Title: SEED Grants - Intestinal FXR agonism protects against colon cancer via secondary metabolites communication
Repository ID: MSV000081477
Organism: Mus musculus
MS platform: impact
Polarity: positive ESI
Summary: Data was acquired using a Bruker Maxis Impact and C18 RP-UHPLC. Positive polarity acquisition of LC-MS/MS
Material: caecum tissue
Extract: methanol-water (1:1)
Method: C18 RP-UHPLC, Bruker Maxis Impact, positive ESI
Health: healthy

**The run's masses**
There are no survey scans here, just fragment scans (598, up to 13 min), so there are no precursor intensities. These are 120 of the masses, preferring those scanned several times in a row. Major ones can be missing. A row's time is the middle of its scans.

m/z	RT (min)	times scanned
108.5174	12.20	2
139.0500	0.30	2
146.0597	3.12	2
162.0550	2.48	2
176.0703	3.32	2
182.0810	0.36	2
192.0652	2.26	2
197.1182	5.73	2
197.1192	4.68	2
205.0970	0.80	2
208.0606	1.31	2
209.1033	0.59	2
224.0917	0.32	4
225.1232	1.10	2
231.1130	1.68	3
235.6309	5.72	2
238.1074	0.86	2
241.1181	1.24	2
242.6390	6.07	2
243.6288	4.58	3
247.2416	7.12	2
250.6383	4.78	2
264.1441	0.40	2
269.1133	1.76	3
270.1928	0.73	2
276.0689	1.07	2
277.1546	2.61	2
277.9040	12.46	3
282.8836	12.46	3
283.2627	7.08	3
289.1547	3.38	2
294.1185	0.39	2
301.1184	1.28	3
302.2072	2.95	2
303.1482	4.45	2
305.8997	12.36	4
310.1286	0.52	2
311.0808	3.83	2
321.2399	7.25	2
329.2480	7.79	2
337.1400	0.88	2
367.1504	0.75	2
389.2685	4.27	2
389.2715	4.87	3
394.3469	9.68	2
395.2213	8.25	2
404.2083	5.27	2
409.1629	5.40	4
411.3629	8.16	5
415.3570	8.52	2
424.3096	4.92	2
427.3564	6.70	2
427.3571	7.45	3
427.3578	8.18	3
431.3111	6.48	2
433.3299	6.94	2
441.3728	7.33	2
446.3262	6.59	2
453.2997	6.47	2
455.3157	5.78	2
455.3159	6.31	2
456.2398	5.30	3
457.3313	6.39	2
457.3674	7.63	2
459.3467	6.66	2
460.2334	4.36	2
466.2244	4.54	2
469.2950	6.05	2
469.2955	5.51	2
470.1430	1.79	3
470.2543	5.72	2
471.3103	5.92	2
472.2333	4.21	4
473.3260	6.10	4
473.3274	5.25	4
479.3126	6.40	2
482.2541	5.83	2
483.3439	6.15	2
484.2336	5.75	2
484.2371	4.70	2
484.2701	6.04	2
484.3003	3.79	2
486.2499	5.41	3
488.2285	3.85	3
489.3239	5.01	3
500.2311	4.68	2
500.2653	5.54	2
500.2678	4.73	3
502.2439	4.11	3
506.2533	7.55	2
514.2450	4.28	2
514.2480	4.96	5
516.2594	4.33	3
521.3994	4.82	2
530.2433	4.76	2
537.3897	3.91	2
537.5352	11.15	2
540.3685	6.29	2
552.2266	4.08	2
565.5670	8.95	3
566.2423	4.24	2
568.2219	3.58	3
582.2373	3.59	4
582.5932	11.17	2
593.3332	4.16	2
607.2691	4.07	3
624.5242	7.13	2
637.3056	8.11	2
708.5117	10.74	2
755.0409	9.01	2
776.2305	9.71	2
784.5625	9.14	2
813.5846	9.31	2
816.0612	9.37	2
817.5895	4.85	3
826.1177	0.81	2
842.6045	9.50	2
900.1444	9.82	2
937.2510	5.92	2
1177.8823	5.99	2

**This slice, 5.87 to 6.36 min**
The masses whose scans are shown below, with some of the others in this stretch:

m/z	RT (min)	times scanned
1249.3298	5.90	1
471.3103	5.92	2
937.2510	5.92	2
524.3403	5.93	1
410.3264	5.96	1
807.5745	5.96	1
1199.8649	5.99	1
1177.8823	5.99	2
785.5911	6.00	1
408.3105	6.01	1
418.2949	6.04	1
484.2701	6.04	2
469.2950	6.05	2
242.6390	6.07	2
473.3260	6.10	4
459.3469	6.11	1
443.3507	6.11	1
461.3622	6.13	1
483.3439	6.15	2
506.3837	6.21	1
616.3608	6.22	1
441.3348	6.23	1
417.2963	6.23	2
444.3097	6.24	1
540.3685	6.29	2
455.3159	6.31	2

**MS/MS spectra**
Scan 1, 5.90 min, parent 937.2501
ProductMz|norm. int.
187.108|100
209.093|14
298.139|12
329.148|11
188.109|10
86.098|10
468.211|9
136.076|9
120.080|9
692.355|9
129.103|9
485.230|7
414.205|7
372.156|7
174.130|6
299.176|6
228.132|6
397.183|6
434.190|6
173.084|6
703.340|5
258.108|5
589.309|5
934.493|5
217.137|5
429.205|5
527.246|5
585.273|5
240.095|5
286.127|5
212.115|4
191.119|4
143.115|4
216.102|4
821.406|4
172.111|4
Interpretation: Low-mass fragments fit 136.076 C8H10NO+, 129.103 C6H13N2O+. Formula: undetermined. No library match.

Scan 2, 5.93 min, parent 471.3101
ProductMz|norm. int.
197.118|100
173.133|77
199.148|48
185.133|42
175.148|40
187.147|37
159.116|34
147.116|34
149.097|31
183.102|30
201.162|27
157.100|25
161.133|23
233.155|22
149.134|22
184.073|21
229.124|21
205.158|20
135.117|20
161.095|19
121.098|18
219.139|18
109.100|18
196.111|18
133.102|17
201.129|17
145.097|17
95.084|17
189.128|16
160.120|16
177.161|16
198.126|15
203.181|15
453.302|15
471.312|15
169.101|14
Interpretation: Ion formula C29H43O5+; adduct and structure open.
Assigned peaks: 471.312 = C29H43O5+ (precursor); 205.158 = C14H21O+; 199.148 = C15H19+; 197.118 = C11H17O3+; 187.147 = C14H19+; 185.133 = C14H17+; 183.102 = C10H15O3+; 175.148 = C13H19+; 173.133 = C13H17+; 169.101 = C13H13+; 161.133 = C12H17+; 161.095 = C11H13O+; 159.116 = C12H15+; 135.117 = C10H15+; 109.100 = C8H13+

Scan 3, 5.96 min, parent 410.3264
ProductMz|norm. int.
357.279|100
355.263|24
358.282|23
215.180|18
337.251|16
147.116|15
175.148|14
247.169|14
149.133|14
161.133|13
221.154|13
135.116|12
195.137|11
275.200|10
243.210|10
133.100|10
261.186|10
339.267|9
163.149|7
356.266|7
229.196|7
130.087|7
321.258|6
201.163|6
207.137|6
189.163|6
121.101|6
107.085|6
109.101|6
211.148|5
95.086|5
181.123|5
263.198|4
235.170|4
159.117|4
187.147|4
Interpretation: Likely ChenoDeoxyCholic acid, CC(CCC(=O)O)C1CCC2C3C(O)CC4CC(O)CCC4(C)C3CCC12C or a close isomer (C24H40O4, [M+NH4]+). Likely class: Steroids and steroid derivatives.
Assigned peaks: 357.279 = C24H37O2+ (2 H2O + NH3 lost); 339.267 = C24H35O+; 321.258 = C24H33+; 221.154 = C14H21O2+; 215.180 = C16H23+; 211.148 = C16H19+; 207.137 = C13H19O2+; 201.163 = C15H21+; 195.137 = C12H19O2+; 189.163 = C14H21+; 187.147 = C14H19+; 181.123 = C11H17O2+; 175.148 = C13H19+; 163.149 = C12H19+; 161.133 = C12H17+; 159.117 = C12H15+; 149.133 = C11H17+; 147.116 = C11H15+; 133.100 = C10H13+; 121.101 = C9H13+; 109.101 = C8H13+; 107.085 = C8H11+; 95.086 = C7H11+

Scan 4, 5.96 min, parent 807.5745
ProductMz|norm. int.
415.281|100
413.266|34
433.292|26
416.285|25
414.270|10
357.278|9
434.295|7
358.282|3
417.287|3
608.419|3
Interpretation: Elutes with scan 3, and the two masses fit one molecule, C24H40O4, as [M+NH4]+ there and [2M+Na]+ here. That would make the ion C48H80NaO8+.
Assigned peaks: 433.292 = C24H42NaO5+; 357.278 = C24H37O2+

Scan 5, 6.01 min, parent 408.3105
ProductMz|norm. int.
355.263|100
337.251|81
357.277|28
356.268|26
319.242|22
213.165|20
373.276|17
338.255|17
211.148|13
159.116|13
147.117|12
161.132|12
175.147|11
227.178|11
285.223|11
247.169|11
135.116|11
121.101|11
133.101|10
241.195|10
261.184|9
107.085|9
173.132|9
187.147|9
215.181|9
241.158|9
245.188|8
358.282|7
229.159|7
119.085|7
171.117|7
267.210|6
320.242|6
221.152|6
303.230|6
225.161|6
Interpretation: Tentatively 7alpha-hydroxy-3-oxo-5beta-cholan-24-oate, CC(CCC(=O)O)C1CCC2C3C(O)CC4CC(=O)CCC4(C)C3CCC12C or a related isomer (C24H38O4, [M+NH4]+).
Candidates for C24H38O4 [M+NH4]+, with the chance of each: 7alpha-hydroxy-3-oxo-5beta-cholan-24-oate, CC(CCC(=O)O)C1CCC2C3C(O)CC4CC(=O)CCC4(C)C3CCC12C: 40%; 12alpha-hydroxy-3-oxo-5beta-cholan-24-oate, CC(CCC(=O)O)C1CCC2C3CCC4CC(=O)CCC4(C)C3CC(O)C12C: 24%; 3beta-Hydroxy-11-oxo-5beta-cholan-24-oic Acid, CC(CCC(=O)O)C1CCC2C3CCC4CC(O)CCC4(C)C3C(=O)CC12C: 6%; CC(CCC(=O)O)C1CCC2C3CC(=O)C4CC(O)CCC4(C)C3CCC12C: 5%; none of these: 25%
Assigned peaks: 355.263 = C24H35O2+ (2 H2O + NH3 lost); 337.251 = C24H33O+; 319.242 = C24H31+; 261.184 = C17H25O2+; 247.169 = C16H23O2+; 213.165 = C16H21+; 211.148 = C16H19+; 173.132 = C13H17+; 171.117 = C13H15+; 161.132 = C12H17+; 159.116 = C12H15+; 147.117 = C11H15+; 133.101 = C10H13+; 121.101 = C9H13+; 119.085 = C9H11+; 107.085 = C8H11+

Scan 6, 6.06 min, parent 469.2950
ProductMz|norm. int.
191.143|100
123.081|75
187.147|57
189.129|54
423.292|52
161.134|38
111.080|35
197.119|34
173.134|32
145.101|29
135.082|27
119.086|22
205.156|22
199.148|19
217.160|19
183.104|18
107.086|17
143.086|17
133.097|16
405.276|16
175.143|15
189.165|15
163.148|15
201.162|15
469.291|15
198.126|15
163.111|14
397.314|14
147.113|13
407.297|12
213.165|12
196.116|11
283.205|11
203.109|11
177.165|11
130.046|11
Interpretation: Ion formula C29H41O5+; adduct and structure open.

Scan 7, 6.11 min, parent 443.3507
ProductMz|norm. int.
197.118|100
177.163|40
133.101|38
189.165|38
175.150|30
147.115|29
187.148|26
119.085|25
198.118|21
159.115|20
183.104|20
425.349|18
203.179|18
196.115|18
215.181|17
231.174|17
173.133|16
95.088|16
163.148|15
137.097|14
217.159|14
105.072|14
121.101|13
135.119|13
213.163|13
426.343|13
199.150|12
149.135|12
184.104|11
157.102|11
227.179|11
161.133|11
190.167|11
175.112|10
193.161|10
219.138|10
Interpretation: Ion formula C29H47O3+; adduct and structure open. This scan alone may not settle the call.
Assigned peaks: 231.174 = C16H23O+; 227.179 = C17H23+; 219.138 = C14H19O2+; 217.159 = C15H21O+; 213.163 = C16H21+; 203.179 = C15H23+; 197.118 = C11H17O3+; 187.148 = C14H19+; 177.163 = C13H21+; 175.112 = C12H15O+; 173.133 = C13H17+; 163.148 = C12H19+; 157.102 = C12H13+; 137.097 = C9H13O+; 133.101 = C10H13+; 121.101 = C9H13+; 119.085 = C9H11+

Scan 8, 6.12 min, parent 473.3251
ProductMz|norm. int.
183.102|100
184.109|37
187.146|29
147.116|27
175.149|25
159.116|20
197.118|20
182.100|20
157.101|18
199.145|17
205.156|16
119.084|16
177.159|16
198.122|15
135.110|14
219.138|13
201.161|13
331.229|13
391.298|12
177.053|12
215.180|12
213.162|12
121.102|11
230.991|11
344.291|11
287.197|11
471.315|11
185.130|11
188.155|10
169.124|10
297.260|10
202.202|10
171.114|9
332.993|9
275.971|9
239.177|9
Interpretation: Ion formula C29H45O5+; adduct and structure open. This scan alone may not settle the call.

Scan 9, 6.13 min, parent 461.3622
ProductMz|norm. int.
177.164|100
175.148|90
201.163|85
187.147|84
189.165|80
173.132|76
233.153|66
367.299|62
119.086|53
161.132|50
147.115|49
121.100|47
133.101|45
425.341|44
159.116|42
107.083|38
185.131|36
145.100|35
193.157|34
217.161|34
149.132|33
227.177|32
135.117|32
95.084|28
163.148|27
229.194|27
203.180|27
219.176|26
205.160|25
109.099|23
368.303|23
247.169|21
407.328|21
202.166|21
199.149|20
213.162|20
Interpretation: Mass differences fit 2 H2O to 425.341, 3 H2O to 407.328. Tentative formulas, best first: C29H49O4+, score 0.75. Under C29H49O4+: fragments: 425.341 C29H45O2+, 407.328 C29H43O+, 367.299 C26H39O+, 247.169 C16H23O2+, 233.153 C15H21O2+, 229.194 C17H25+, 213.162 C16H21+, 203.180 C15H23+, 201.163 C15H21+, 187.147 C14H19+, 185.131 C14H17+, 177.164 C13H21+, 175.148 C13H19+, 173.132 C13H17+, 163.148 C12H19+, 161.132 C12H17+, 159.116 C12H15+, 149.132 C11H17+, 135.117 C10H15+, 133.101 C10H13+, 119.086 C9H11+, 95.084 C7H11+. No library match.

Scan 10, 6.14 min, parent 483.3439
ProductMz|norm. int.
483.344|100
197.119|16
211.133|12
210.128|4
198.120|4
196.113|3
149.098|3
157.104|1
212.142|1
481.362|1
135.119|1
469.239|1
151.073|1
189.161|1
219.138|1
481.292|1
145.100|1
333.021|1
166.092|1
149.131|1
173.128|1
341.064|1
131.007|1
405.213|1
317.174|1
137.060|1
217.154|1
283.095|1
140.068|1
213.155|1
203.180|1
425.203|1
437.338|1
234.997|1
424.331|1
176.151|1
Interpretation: Ion formula probably C29H48NaO4+. This scan alone may not settle the call.

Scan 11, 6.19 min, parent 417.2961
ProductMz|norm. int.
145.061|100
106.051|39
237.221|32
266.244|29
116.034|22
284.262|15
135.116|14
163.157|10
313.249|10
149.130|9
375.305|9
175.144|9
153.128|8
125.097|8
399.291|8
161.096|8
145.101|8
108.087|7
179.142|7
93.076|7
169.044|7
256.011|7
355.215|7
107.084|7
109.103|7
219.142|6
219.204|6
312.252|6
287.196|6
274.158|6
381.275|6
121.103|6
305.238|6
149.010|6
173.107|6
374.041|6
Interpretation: C21H41N2O6+; most likely C21H40N2O6 as [M+H]+. No structure assigned. Likely class: Carboxylic acids and derivatives. This scan alone may not settle the call.
Candidates for C21H40N2O6 [M+H]+, with the chance of each: CCCCCCCCCCCCCC(O)CC(=O)NCC(=O)NC(CO)C(=O)O (in silico): 12%; CC(C)CCCCCCCCCCC(O)CC(=O)NCC(=O)NC(CO)C(=O)O (in silico): 5%; none of these: 83%
Assigned peaks: 381.275 = C21H37N2O4+ (2 H2O lost); 313.249 = C17H33N2O3+; 312.252 = C18H34NO3+; 287.196 = C14H27N2O4+; 237.221 = C16H29O+; 179.142 = C12H19O+; 175.144 = C8H19N2O2+; 173.107 = C11H13N2+; 161.096 = C11H13O+; 153.128 = C10H17O+; 145.101 = C11H13+; 145.061 = C5H9N2O3+; 135.116 = C10H15+; 116.034 = C4H6NO3+; 106.051 = C3H8NO3+

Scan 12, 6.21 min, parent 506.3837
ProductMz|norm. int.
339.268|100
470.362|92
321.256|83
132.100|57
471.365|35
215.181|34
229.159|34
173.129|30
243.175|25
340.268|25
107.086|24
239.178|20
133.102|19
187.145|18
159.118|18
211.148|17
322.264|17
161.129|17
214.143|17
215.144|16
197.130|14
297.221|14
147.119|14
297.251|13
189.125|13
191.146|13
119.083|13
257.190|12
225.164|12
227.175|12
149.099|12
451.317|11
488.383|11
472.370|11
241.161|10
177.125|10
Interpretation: Ion formula C30H52NO5+; adduct and structure open. This scan alone may not settle the call. Much of the strong signal is not assigned to this ion.

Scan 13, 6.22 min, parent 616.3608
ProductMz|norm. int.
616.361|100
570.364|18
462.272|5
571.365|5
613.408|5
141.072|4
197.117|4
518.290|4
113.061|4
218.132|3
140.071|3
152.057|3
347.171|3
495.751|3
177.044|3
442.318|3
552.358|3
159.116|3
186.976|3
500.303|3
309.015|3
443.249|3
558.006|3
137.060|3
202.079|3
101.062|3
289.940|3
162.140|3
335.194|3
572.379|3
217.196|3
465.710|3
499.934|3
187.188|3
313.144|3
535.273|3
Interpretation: Low-mass fragments fit 159.116 C12H15+, 140.071 C7H10NO2+, 137.060 C8H9O2+. Formula: undetermined. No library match.

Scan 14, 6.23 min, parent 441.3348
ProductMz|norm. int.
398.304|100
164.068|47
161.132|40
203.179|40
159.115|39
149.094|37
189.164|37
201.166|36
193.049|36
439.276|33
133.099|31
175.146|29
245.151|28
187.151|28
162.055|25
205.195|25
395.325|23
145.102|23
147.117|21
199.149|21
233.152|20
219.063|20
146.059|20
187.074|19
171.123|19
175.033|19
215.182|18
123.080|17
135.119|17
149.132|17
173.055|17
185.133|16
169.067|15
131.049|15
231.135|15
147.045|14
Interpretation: Ion formula C29H45O3+; adduct and structure open. This scan alone may not settle the call. Much of the strong signal is not assigned to this ion.

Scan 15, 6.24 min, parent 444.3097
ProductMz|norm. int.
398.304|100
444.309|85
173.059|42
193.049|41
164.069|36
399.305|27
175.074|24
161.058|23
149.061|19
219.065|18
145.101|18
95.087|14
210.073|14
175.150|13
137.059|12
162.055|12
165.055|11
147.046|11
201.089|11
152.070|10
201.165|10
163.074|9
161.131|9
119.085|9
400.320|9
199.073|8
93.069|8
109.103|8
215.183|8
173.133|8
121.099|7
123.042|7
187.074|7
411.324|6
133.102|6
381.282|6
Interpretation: Ion formula probably C27H42NO4+. This scan alone may not settle the call.
Assigned peaks: 444.309 = C27H42NO4+ (precursor); 400.320 = C26H42NO2+ (CO2 lost); 398.304 = C26H40NO2+ (CH2O2 lost); 219.065 = C12H11O4+; 193.049 = C10H9O4+; 187.074 = C12H11O2+; 173.133 = C13H17+; 173.059 = C11H9O2+; 165.055 = C9H9O3+; 162.055 = C9H8NO2+; 161.058 = C10H9O2+; 152.070 = C8H10NO2+; 145.101 = C11H13+; 137.059 = C8H9O2+; 119.085 = C9H11+; 93.069 = C7H9+

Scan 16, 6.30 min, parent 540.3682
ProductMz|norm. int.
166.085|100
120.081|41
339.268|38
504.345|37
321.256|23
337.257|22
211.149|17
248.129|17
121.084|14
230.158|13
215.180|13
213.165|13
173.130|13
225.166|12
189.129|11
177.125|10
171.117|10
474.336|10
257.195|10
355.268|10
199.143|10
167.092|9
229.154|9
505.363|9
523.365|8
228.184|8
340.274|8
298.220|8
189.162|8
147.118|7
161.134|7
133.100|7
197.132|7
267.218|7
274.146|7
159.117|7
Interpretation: Ion formula C33H50NO5+; adduct and structure open. This scan alone may not settle the call.

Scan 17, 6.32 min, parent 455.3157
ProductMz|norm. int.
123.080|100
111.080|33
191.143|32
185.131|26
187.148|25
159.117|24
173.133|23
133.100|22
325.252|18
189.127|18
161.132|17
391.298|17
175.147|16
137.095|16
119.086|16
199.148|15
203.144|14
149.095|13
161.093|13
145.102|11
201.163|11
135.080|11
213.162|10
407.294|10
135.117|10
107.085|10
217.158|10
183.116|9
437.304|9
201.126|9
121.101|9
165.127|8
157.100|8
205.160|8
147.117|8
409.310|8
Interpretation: C29H43O4+; most likely C29H42O4 as [M+H]+. No structure assigned.
Assigned peaks: 437.304 = C29H41O3+ (H2O lost); 409.310 = C28H41O2+ (CH2O2 lost); 407.294 = C28H39O2+ (CH4O2 lost); 391.298 = C28H39O+ (CH2O2 + H2O lost); 325.252 = C23H33O+; 217.158 = C15H21O+; 203.144 = C14H19O+; 201.163 = C15H21+; 199.148 = C15H19+; 191.143 = C13H19O+; 189.127 = C13H17O+; 187.148 = C14H19+; 185.131 = C14H17+; 183.116 = C14H15+; 173.133 = C13H17+; 165.127 = C11H17O+; 161.132 = C12H17+; 159.117 = C12H15+; 157.100 = C12H13+; 149.095 = C10H13O+; 147.117 = C11H15+; 135.117 = C10H15+; 135.080 = C9H11O+; 133.100 = C10H13+; 123.080 = C8H11O+; 121.101 = C9H13+; 119.086 = C9H11+; 111.080 = C7H11O+; 107.085 = C8H11+

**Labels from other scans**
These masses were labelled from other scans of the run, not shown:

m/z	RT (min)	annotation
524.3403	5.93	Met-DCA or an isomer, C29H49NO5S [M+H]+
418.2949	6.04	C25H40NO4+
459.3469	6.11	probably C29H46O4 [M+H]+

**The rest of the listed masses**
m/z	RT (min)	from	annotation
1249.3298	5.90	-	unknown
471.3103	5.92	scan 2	C29H43O5+
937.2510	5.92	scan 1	unknown
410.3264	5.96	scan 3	likely ChenoDeoxyCholic acid or an isomer, C24H40O4 [M+NH4]+
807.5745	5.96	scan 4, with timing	probably [2M+Na]+ of the molecule that gives 410.3264 (likely ChenoDeoxyCholic acid or an isomer)
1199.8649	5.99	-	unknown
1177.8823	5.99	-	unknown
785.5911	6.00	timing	probably [2M+H]+ of the molecule that gives 410.3264 (likely ChenoDeoxyCholic acid or an isomer)
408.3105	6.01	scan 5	tentatively 7alpha-hydroxy-3-oxo-5beta-cholan-24-oate or an isomer, C24H38O4 [M+NH4]+
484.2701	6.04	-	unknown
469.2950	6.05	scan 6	probably C29H41O5+
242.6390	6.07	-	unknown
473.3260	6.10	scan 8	probably C29H45O5+
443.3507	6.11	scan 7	probably C29H47O3+
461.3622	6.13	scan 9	unknown
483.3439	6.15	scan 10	tentatively C29H48NaO4+
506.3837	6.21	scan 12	probably C30H52NO5+ (the spectrum may be mixed)
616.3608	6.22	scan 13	unknown
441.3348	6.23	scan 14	probably C29H45O3+ (the spectrum may be mixed)
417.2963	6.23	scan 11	probably C21H40N2O6 [M+H]+
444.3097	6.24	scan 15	tentatively C27H42NO4+
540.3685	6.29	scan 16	probably C33H50NO5+
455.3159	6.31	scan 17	probably C29H42O4 [M+H]+

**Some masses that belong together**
- At 5.96 min, 3 masses probably come from one molecule, likely ChenoDeoxyCholic acid or an isomer (C24H40O4): 410.3264 [M+NH4]+, 785.5911 [2M+H]+ and 807.5745 [2M+Na]+.